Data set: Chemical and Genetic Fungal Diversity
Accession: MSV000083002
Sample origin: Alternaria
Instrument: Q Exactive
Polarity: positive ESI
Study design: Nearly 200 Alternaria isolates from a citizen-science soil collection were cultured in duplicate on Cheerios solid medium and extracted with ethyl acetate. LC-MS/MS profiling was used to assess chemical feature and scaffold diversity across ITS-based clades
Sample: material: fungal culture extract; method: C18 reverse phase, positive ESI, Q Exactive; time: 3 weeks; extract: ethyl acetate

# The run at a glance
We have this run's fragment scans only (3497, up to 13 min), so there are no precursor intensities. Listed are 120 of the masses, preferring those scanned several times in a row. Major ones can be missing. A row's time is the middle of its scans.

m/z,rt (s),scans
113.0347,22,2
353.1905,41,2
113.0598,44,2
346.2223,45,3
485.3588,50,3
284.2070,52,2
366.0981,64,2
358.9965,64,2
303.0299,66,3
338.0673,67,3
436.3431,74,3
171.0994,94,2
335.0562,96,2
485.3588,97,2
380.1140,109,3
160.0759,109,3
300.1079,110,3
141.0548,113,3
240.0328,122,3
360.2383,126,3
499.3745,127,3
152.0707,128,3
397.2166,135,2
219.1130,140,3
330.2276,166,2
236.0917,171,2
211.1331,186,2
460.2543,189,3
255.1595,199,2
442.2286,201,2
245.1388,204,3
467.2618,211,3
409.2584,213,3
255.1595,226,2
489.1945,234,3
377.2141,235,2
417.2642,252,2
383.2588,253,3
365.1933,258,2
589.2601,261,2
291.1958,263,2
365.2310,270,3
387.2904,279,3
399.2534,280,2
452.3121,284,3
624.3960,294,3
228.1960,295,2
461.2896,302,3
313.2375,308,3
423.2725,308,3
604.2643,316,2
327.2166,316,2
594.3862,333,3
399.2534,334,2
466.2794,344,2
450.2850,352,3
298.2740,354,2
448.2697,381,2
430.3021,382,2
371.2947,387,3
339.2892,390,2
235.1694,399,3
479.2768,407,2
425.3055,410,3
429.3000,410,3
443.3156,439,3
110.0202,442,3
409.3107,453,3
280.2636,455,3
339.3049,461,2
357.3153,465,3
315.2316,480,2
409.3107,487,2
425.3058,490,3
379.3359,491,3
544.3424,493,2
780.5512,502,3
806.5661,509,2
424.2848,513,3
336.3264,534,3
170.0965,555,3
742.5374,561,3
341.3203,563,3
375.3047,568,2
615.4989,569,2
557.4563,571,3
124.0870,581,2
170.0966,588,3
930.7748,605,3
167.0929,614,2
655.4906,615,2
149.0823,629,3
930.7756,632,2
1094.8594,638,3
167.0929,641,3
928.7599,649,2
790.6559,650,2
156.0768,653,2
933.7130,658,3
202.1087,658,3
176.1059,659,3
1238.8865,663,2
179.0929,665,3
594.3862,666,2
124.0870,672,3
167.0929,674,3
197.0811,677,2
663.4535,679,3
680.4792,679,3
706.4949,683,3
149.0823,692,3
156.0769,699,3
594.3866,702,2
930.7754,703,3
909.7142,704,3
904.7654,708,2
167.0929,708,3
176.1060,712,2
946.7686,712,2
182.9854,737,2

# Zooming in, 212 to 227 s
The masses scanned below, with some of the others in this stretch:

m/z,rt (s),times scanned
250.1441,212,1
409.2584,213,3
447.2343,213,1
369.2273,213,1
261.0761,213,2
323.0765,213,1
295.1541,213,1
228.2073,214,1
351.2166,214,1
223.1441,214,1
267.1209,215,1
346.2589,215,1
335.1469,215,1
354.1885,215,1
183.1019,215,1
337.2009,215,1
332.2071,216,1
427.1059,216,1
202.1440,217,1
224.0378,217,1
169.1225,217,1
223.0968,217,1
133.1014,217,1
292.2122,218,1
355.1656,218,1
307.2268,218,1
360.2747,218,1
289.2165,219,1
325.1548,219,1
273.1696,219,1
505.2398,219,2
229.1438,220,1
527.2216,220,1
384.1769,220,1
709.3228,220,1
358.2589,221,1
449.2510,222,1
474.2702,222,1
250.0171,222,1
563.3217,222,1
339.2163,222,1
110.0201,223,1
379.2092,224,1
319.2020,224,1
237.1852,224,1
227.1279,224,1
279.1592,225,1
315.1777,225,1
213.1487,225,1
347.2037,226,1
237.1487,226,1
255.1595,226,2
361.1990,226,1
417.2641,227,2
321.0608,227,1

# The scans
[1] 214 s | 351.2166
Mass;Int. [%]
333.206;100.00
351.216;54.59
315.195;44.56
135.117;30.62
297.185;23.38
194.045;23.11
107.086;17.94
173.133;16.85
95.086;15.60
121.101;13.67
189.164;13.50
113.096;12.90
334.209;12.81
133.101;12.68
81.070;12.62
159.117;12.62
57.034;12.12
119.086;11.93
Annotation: Ion formula C20H31O5+; adduct and structure open.
Annotated peaks: 57.034: C3H5O+ | 81.070: C6H9+ | 95.086: C7H11+ | 107.086: C8H11+ | 113.096: C7H13O+ | 119.086: C9H11+ | 135.117: C10H15+ | 159.117: C12H15+ (loss of C8H16O5) | 173.133: C13H17+ (loss of C7H14O5) | 189.164: C14H21+ (loss of C6H10O5) | 297.185: C20H25O2+ (loss of 3 H2O) | 315.195: C20H27O3+ (loss of 2 H2O) | 333.206: C20H29O4+ (loss of H2O) | 351.216: precursor

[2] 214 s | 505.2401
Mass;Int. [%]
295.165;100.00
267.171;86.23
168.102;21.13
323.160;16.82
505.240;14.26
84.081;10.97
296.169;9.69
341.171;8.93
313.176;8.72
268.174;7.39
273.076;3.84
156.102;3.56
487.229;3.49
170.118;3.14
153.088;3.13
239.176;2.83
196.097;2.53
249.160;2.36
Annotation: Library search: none. Formula candidates: C23H41N2O6S2+ 0.33. Low-mass fragments fit 84.081 C5H10N+.

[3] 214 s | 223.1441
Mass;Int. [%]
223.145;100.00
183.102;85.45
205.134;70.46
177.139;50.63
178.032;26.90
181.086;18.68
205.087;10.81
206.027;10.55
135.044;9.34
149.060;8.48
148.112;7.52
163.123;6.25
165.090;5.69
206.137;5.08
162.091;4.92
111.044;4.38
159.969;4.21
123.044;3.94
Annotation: Ion formula C12H19N2O2+; adduct and structure open.

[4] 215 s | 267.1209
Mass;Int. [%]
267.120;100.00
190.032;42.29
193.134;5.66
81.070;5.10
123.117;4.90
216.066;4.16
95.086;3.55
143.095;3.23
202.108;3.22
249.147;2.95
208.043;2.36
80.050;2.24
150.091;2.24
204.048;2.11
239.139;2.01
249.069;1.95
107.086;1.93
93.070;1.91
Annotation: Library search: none. No formula scored well. Low-mass fragments fit 150.091 C9H12NO+, 95.086 C7H11+, 81.070 C6H9+, 80.050 C5H6N+.

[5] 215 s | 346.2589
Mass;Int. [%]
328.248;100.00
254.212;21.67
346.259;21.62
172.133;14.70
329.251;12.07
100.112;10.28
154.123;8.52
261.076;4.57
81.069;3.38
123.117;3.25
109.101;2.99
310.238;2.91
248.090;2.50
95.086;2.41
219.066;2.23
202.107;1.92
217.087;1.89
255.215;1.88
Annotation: C18H36NO5+; most likely C18H35NO5 as [M+H]+. No structure assigned.
Annotated peaks: 100.112: C6H14N+ | 154.123: C9H16NO+ (loss of C9H20O4) | 172.133: C9H18NO2+ (loss of C9H18O3) | 254.212: C15H28NO2+ (loss of C3H8O3) | 328.248: C18H34NO4+ (loss of H2O) | 346.259: precursor

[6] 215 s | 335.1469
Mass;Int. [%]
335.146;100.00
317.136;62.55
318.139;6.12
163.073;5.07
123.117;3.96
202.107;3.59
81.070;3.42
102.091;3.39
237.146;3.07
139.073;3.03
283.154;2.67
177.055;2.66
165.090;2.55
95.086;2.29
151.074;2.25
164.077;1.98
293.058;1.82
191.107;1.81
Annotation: Best ion formula, uncertain: C16H24NaO6+.
Annotated peaks: 81.070: C6H9+ | 139.073: C6H12NaO2+ (loss of C10H12O4) | 163.073: C8H12NaO2+ (loss of C8H12O4) | 177.055: C10H9O3+ | 237.146: C12H22NaO3+ (loss of C4H2O3) | 283.154: C15H23O5+ (loss of CHNaO) | 317.136: C16H22NaO5+ (loss of H2O) | 335.146: precursor

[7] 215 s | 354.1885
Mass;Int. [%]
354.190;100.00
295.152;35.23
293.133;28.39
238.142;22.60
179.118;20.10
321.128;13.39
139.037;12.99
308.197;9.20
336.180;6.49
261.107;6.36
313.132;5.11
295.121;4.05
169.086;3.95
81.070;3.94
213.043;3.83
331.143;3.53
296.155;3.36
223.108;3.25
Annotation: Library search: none. No formula scored well. Low-mass fragments fit 169.086 C9H13O3+, 81.070 C6H9+.

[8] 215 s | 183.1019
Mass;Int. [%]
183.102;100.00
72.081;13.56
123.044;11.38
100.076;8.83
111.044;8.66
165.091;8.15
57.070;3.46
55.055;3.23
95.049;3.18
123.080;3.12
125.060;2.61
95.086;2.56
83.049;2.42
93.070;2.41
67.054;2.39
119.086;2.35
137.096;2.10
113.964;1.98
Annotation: Ion formula C10H15O3+; adduct and structure open.
Annotated peaks: 55.055: C4H7+ (loss of C6H8O3) | 57.070: C4H9+ (loss of C6H6O3) | 67.054: C5H7+ (loss of C5H8O3) | 83.049: C5H7O+ (loss of C5H8O2) | 93.070: C7H9+ (loss of C3H6O3) | 95.049: C6H7O+ (loss of C4H8O2) | 95.086: C7H11+ (loss of C3H4O3) | 111.044: C6H7O2+ (loss of C4H8O) | 119.086: C9H11+ (loss of CH2O2 + H2O) | 123.044: C7H7O2+ (loss of C3H8O) | 123.080: C8H11O+ (loss of C2H4O2) | 125.060: C7H9O2+ (loss of C3H6O) | 137.096: C9H13O+ (loss of CH2O2) | 165.091: C10H13O2+ (loss of H2O) | 183.102: precursor

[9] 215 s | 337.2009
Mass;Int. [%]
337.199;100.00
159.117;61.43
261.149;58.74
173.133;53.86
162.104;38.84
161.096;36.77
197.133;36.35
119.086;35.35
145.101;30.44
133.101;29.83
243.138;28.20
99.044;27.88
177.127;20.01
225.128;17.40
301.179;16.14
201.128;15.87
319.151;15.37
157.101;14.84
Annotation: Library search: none. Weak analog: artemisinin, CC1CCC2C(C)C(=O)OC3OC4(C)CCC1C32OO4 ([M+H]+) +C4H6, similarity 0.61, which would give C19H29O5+. Formula candidates: C19H29O5+ 0.62. Under C19H29O5+: assigned product ions: 301.179 C19H25O3+, 261.149 C16H21O3+, 243.138 C16H19O2+, 225.128 C16H17O+, 201.128 C14H17O+, 177.127 C12H17O+, 173.133 C13H17+, 161.096 C11H13O+, 159.117 C12H15+, 157.101 C12H13+, 145.101 C11H13+, 119.086 C9H11+, 99.044 C5H7O2+. Losses from the precursor: 2 H2O to 301.179.

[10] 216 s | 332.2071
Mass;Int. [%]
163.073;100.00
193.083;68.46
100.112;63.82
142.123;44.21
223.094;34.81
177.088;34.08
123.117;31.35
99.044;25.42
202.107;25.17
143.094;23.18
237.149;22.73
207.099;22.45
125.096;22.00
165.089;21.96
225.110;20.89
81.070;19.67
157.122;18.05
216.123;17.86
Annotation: Best ion formula, uncertain: C16H30NO6+. This ion alone may not settle the call.

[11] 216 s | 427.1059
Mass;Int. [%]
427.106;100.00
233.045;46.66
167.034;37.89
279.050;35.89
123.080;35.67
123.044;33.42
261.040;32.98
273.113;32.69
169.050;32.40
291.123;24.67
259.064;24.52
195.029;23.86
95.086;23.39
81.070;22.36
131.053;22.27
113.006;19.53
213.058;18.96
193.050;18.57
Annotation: Ion formula C19H23O9S+; adduct and structure open.
Annotated peaks: 81.070: C6H9+ | 95.086: C7H11+ | 113.006: C5H5OS+ | 123.044: C7H7O2+ | 123.080: C8H11O+ | 131.053: C6H11OS+ | 167.034: C8H7O4+ | 169.050: C8H9O4+ | 193.050: C10H9O4+ | 195.029: C9H7O5+ | 213.058: C10H13O3S+ | 233.045: C12H9O5+ (loss of C7H14O4S) | 259.064: C11H15O5S+ (loss of C8H8O4) | 261.040: C13H9O6+ (loss of C6H14O3S) | 273.113: C16H17O4+ (loss of C3H6O5S) | 279.050: C13H11O7+ (loss of C6H12O2S) | 291.123: C16H19O5+ (loss of C3H4O4S) | 427.106: precursor

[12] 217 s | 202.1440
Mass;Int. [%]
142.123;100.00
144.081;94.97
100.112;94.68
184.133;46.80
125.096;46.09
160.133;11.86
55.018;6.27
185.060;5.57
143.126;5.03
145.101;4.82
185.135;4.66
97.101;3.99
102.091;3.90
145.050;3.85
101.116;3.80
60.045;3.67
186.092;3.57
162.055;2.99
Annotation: C10H20NO3+; most likely C10H19NO3 as [M+H]+. No structure assigned.
Annotated peaks: 55.018: C3H3O+ (loss of C7H17NO2) | 100.112: C6H14N+ (loss of C4H6O3) | 125.096: C8H13O+ (loss of C2H7NO2) | 142.123: C8H16NO+ (loss of C2H4O2) | 160.133: C8H18NO2+ (loss of C2H2O) | 184.133: C10H18NO2+ (loss of H2O)

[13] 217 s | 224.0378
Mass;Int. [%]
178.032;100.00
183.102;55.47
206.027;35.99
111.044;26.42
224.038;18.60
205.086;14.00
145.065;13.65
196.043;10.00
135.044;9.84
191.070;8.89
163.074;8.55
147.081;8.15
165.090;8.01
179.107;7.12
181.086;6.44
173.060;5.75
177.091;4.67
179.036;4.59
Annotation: Best ion formula, uncertain: C10H10NO3S+.
Annotated peaks: 111.044: C6H7O2+ (loss of C4H3NOS) | 135.044: C8H7O2+ (loss of C2H3NOS) | 145.065: C10H9O+ (loss of HNO2S) | 178.032: C9H8NOS+ (loss of CH2O2) | 196.043: C9H10NO2S+ (loss of CO) | 206.027: C10H8NO2S+ (loss of H2O) | 224.038: precursor

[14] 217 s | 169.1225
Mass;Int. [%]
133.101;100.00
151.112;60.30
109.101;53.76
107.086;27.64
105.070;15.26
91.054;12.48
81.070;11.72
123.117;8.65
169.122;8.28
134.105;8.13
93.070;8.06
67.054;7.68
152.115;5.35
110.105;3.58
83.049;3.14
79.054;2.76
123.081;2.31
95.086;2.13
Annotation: Ion formula C10H17O2+; adduct and structure open. Class: Lactones. Possibly formed in the source.
Annotated peaks: 67.054: C5H7+ (loss of C5H10O2) | 81.070: C6H9+ (loss of C4H8O2) | 91.054: C7H7+ | 93.070: C7H9+ (loss of C3H8O2) | 105.070: C8H9+ | 107.086: C8H11+ (loss of C2H6O2) | 109.101: C8H13+ (loss of C2H4O2) | 151.112: C10H15O+ (loss of H2O) | 169.122: precursor

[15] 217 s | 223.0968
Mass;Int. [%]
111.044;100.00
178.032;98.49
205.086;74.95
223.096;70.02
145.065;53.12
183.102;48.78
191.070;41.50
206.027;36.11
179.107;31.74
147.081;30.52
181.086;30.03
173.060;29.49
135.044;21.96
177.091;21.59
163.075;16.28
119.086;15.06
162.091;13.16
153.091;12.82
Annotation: C12H15O4+; most likely C12H14O4 as [M+H]+. No structure assigned.
Annotated peaks: 111.044: C6H7O2+ (loss of C6H8O2) | 119.086: C9H11+ (loss of C3H4O4) | 135.044: C8H7O2+ (loss of C4H8O2) | 145.065: C10H9O+ (loss of C2H6O3) | 147.081: C10H11O+ (loss of C2H4O3) | 153.091: C9H13O2+ (loss of C3H2O2) | 163.075: C10H11O2+ (loss of C2H4O2) | 173.060: C11H9O2+ | 177.091: C11H13O2+ (loss of CH2O2) | 179.107: C11H15O2+ (loss of CO2) | 181.086: C10H13O3+ (loss of C2H2O) | 191.070: C11H11O3+ (loss of CH4O) | 205.086: C12H13O3+ (loss of H2O) | 223.096: precursor

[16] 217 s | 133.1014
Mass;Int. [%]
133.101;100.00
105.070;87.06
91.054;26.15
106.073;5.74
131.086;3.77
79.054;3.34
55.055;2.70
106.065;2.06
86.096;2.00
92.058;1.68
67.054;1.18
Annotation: Ion formula C10H13+; adduct and structure open.
Annotated peaks: 91.054: C7H7+ (loss of C3H6) | 105.070: C8H9+ (loss of C2H4)

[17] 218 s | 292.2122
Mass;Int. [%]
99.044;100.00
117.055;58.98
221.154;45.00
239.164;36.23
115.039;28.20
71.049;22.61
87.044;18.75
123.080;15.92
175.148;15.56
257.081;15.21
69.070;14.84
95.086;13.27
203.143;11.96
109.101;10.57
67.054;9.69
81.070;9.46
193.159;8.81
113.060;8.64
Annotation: A weak lead: FA 14:1;O3, C14H26O5, [M+NH4]+.
Annotated peaks: 67.054: C5H7+ | 69.070: C5H9+ | 71.049: C4H7O+ | 81.070: C6H9+ | 87.044: C4H7O2+ | 95.086: C7H11+ | 99.044: C5H7O2+ | 109.101: C8H13+ | 113.060: C6H9O2+ | 115.039: C5H7O3+ | 117.055: C5H9O3+ (loss of C9H21NO2) | 123.080: C8H11O+ | 175.148: C13H19+ | 193.159: C13H21O+ | 203.143: C14H19O+ | 221.154: C14H21O2+ | 239.164: C14H23O3+ (loss of 2 H2O + NH3)

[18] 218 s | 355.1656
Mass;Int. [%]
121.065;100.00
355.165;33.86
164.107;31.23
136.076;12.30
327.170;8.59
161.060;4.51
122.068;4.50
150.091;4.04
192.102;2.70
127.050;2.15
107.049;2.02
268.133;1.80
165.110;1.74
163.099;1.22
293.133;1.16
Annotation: Ion formula C20H23N2O4+; adduct and structure open. Class: Carboxylic acids and derivatives.
Annotated peaks: 121.065: C8H9O+ | 136.076: C8H10NO+ | 150.091: C9H12NO+ | 161.060: C10H9O2+ (loss of C10H14N2O2) | 164.107: C10H14NO+ (loss of C10H9NO3) | 327.170: C19H23N2O3+ (loss of CO) | 355.165: precursor

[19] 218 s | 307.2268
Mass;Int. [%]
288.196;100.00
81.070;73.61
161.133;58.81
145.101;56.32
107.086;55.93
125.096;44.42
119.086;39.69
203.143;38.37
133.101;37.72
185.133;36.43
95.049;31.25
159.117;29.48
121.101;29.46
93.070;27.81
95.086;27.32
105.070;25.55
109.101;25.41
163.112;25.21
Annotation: Ion formula C19H31O3+; adduct and structure open.
Chance of each structure for C19H30O3 [M+H]+: 5% nonadeca-1,18-diene-7,10,13-trione, C=CCCCCC(=O)CCC(=O)CCC(=O)CCCCC=C | 5% OC1CCC(C(C2CCC3OC3C2)C2CCC3OC3C2)CC1 | 90% not listed
Annotated peaks: 81.070: C6H9+ | 93.070: C7H9+ | 95.049: C6H7O+ | 95.086: C7H11+ | 105.070: C8H9+ | 107.086: C8H11+ | 109.101: C8H13+ (loss of C11H18O3) | 119.086: C9H11+ (loss of C10H20O3) | 125.096: C8H13O+ (loss of C11H18O2) | 145.101: C11H13+ (loss of C8H18O3) | 159.117: C12H15+ (loss of C7H16O3) | 161.133: C12H17+ (loss of C7H14O3) | 163.112: C11H15O+ (loss of C8H16O2) | 203.143: C14H19O+ (loss of C5H12O2)

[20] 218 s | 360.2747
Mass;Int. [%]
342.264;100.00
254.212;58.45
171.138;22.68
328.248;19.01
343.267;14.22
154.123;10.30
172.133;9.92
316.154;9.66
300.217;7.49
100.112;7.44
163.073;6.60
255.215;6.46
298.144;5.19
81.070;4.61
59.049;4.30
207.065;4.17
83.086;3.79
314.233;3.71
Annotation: C19H38NO5+; most likely C19H37NO5 as [M+H]+. No structure assigned.
Annotated peaks: 59.049: C3H7O+ | 81.070: C6H9+ | 100.112: C6H14N+ | 154.123: C9H16NO+ | 171.138: C10H19O2+ (loss of C9H19NO3) | 172.133: C9H18NO2+ (loss of C10H20O3) | 254.212: C15H28NO2+ (loss of C4H10O3) | 300.217: C16H30NO4+ (loss of C3H8O) | 328.248: C18H34NO4+ (loss of CH4O) | 342.264: C19H36NO4+ (loss of H2O)

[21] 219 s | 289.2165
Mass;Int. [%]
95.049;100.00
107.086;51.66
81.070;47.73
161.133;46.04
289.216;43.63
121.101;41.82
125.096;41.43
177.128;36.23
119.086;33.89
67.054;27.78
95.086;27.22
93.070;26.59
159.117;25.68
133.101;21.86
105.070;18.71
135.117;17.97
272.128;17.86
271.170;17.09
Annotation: Ion formula C19H29O2+; adduct and structure open. Possibly formed in the source.
Annotated peaks: 67.054: C5H7+ | 81.070: C6H9+ | 93.070: C7H9+ (loss of C12H20O2) | 95.049: C6H7O+ (loss of C13H22O) | 95.086: C7H11+ (loss of C12H18O2) | 105.070: C8H9+ (loss of C11H20O2) | 107.086: C8H11+ (loss of C11H18O2) | 119.086: C9H11+ (loss of C10H18O2) | 125.096: C8H13O+ (loss of C11H16O) | 135.117: C10H15+ (loss of C9H14O2) | 159.117: C12H15+ (loss of C7H14O2) | 161.133: C12H17+ (loss of C7H12O2) | 177.128: C12H17O+ (loss of C7H12O) | 289.216: precursor

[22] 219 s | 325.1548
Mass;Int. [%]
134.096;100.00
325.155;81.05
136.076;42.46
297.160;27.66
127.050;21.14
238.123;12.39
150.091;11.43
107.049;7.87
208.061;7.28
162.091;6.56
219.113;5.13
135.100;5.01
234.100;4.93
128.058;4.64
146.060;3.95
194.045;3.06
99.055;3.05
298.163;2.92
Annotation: C19H21N2O3+; most likely C19H20N2O3 as [M+H]+. No structure assigned. Class: Carboxylic acids and derivatives.
Chance of each structure for C19H20N2O3 [M+H]+: 7% Cyclo(Phenylalanyl-N-methyltyrosyl), CN1C(=O)C(Cc2ccccc2)NC(=O)C1Cc1ccc(O)cc1 | 3% CN1C(=O)C(Cc2ccc(O)cc2)NC(=O)C1Cc1ccccc1 (in silico) | 90% not listed
Annotated peaks: 107.049: C7H7O+ | 127.050: C5H7N2O2+ (loss of C14H14O) | 134.096: C9H12N+ (loss of C10H9NO3) | 136.076: C8H10NO+ (loss of C11H11NO2) | 150.091: C9H12NO+ (loss of C10H9NO2) | 162.091: C10H12NO+ (loss of C9H9NO2) | 219.113: C12H15N2O2+ (loss of C7H6O) | 238.123: C16H16NO+ (loss of C3H5NO2) | 297.160: C18H21N2O2+ (loss of CO) | 325.155: precursor

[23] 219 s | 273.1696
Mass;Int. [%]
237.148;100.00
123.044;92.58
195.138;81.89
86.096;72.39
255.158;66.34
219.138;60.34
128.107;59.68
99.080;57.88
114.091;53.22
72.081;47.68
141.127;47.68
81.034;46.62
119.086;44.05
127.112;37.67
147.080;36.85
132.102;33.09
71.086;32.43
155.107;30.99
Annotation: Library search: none. No formula scored well. Losses from the precursor: H2O to 255.158, 2 H2O to 237.148, 3 H2O to 219.138, C5H8O4 to 141.127. Low-mass fragments fit 155.107 C9H15O2+, 141.127 C9H17O+, 128.107 C7H14NO+, 127.112 C8H15O+, 114.091 C6H12NO+, 99.080 C6H11O+, 86.096 C5H12N+, 81.034 C5H5O+, 72.081 C4H10N+, 71.086 C5H11+. Possible markers: 86.096 (leucine or isoleucine immonium).

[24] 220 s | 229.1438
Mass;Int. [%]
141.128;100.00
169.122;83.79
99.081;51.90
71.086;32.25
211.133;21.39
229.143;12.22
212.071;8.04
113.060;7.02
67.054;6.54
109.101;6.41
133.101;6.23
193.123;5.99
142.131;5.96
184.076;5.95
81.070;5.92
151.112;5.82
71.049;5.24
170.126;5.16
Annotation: C12H21O4+; most likely C12H20O4 as [M+H]+. No structure assigned.
Chance of each structure for C12H20O4 [M+H]+: 13% CCCCCC(=O)CCCC(=O)CC(=O)O (in silico) | 5% 5,7-dioxododecanoic acid, CCCCCC(=O)CC(=O)CCCC(=O)O | 82% not listed
Annotated peaks: 67.054: C5H7+ (loss of C7H14O4) | 71.049: C4H7O+ (loss of C8H14O3) | 71.086: C5H11+ (loss of C7H10O4) | 81.070: C6H9+ (loss of C6H12O4) | 99.081: C6H11O+ (loss of C6H10O3) | 109.101: C8H13+ (loss of C4H8O4) | 113.060: C6H9O2+ (loss of C6H12O2) | 141.128: C9H17O+ (loss of C3H4O3) | 151.112: C10H15O+ (loss of C2H6O3) | 169.122: C10H17O2+ (loss of C2H4O2) | 193.123: C12H17O2+ (loss of 2 H2O) | 211.133: C12H19O3+ (loss of H2O) | 229.143: precursor

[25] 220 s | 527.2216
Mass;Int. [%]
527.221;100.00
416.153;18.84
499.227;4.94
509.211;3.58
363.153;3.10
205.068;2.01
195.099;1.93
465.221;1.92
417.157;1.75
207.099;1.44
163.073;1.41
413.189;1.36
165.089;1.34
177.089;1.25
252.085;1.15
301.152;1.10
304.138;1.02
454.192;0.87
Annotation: Best ion formula, uncertain: C22H36N2NaO11+.
Annotated peaks: 163.073: C8H12NaO2+ | 165.089: C8H14NaO2+ | 177.089: C9H14NaO2+ | 195.099: C9H16NaO3+ | 205.068: C6H14NaO6+ | 207.099: C10H16NaO3+ | 252.085: C10H15NNaO5+ | 301.152: C15H22N2NaO3+ | 304.138: C11H23NNaO7+ | 363.153: C16H24N2NaO6+ (loss of C6H12O5) | 413.189: C17H30N2NaO8+ (loss of C5H6O3) | 416.153: C16H27NNaO10+ (loss of C6H9NO) | 465.221: C21H34N2NaO8+ (loss of CH2O3) | 499.227: C21H36N2NaO10+ (loss of CO) | 509.211: C22H34N2NaO10+ (loss of H2O) | 527.221: precursor

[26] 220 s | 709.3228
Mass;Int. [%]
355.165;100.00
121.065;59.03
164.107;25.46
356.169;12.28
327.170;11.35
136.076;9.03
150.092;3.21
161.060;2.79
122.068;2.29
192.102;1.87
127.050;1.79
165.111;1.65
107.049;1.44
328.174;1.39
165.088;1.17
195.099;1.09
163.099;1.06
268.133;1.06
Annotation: C40H45N4O8+; most likely C20H22N2O4 as [2M+H]+. No structure assigned. This ion alone may not settle the call.
Annotated peaks: 121.065: C8H9O+ | 136.076: C8H10NO+ | 164.107: C10H14NO+ | 327.170: C19H23N2O3+ | 355.165: C20H23N2O4+

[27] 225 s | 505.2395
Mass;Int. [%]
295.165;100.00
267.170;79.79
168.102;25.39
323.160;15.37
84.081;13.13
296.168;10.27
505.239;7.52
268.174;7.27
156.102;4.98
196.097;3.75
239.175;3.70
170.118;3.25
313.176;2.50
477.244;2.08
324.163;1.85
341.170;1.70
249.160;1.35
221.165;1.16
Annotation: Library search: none. Formula candidates: C23H41N2O6S2+ 0.15. Low-mass fragments fit 84.081 C5H10N+.

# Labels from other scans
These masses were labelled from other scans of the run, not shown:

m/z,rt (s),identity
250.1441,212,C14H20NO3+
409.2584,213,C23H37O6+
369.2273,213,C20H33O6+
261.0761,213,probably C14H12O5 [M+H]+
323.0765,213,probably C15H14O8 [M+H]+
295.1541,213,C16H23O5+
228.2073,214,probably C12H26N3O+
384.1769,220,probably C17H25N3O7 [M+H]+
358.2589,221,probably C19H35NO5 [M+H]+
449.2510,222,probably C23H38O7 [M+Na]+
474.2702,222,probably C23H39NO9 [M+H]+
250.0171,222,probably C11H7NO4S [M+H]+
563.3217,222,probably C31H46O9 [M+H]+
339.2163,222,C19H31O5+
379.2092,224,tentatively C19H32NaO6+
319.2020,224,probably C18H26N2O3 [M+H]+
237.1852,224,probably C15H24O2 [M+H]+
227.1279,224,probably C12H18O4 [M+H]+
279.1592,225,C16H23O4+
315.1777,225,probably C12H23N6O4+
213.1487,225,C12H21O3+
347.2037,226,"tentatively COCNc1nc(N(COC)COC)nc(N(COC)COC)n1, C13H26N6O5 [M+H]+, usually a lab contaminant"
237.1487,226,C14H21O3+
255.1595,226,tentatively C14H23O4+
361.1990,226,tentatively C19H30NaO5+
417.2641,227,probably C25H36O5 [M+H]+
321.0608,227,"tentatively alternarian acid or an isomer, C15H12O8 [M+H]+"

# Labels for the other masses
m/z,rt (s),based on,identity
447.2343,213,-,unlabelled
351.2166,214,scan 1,C20H31O5+
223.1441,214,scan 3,probably C12H19N2O2+
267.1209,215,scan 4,unlabelled
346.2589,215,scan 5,probably C18H35NO5 [M+H]+
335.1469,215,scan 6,tentatively C16H24NaO6+
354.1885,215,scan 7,unlabelled
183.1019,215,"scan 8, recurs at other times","C10H15O3+ (perhaps background, or a peak's tail)"
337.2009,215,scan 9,unlabelled
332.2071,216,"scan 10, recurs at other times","tentatively C16H30NO6+ (perhaps background, or a peak's tail)"
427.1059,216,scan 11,C19H23O9S+
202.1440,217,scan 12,probably C10H19NO3 [M+H]+
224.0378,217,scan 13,tentatively C10H10NO3S+
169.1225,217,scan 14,C10H17O2+
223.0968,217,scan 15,probably C12H14O4 [M+H]+
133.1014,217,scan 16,C10H13+
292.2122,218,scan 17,"tentatively FA 14:1;O3, C14H26O5 [M+NH4]+"
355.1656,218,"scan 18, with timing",probably [M+H]+ of the molecule that gives 709.3228 (C20H22N2O4)
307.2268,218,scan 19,C19H31O3+
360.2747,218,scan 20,probably C19H37NO5 [M+H]+
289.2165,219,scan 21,C19H29O2+
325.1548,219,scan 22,probably C19H20N2O3 [M+H]+
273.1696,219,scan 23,unlabelled
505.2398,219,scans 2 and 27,unlabelled
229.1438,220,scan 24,probably C12H20O4 [M+H]+
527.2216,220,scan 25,tentatively C22H36N2NaO11+
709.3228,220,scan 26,probably C20H22N2O4 [2M+H]+
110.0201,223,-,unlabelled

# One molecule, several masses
- At 220 s, 2 masses probably come from one molecule, C20H22N2O4: 709.3228 [2M+H]+ and 355.1656 [M+H]+.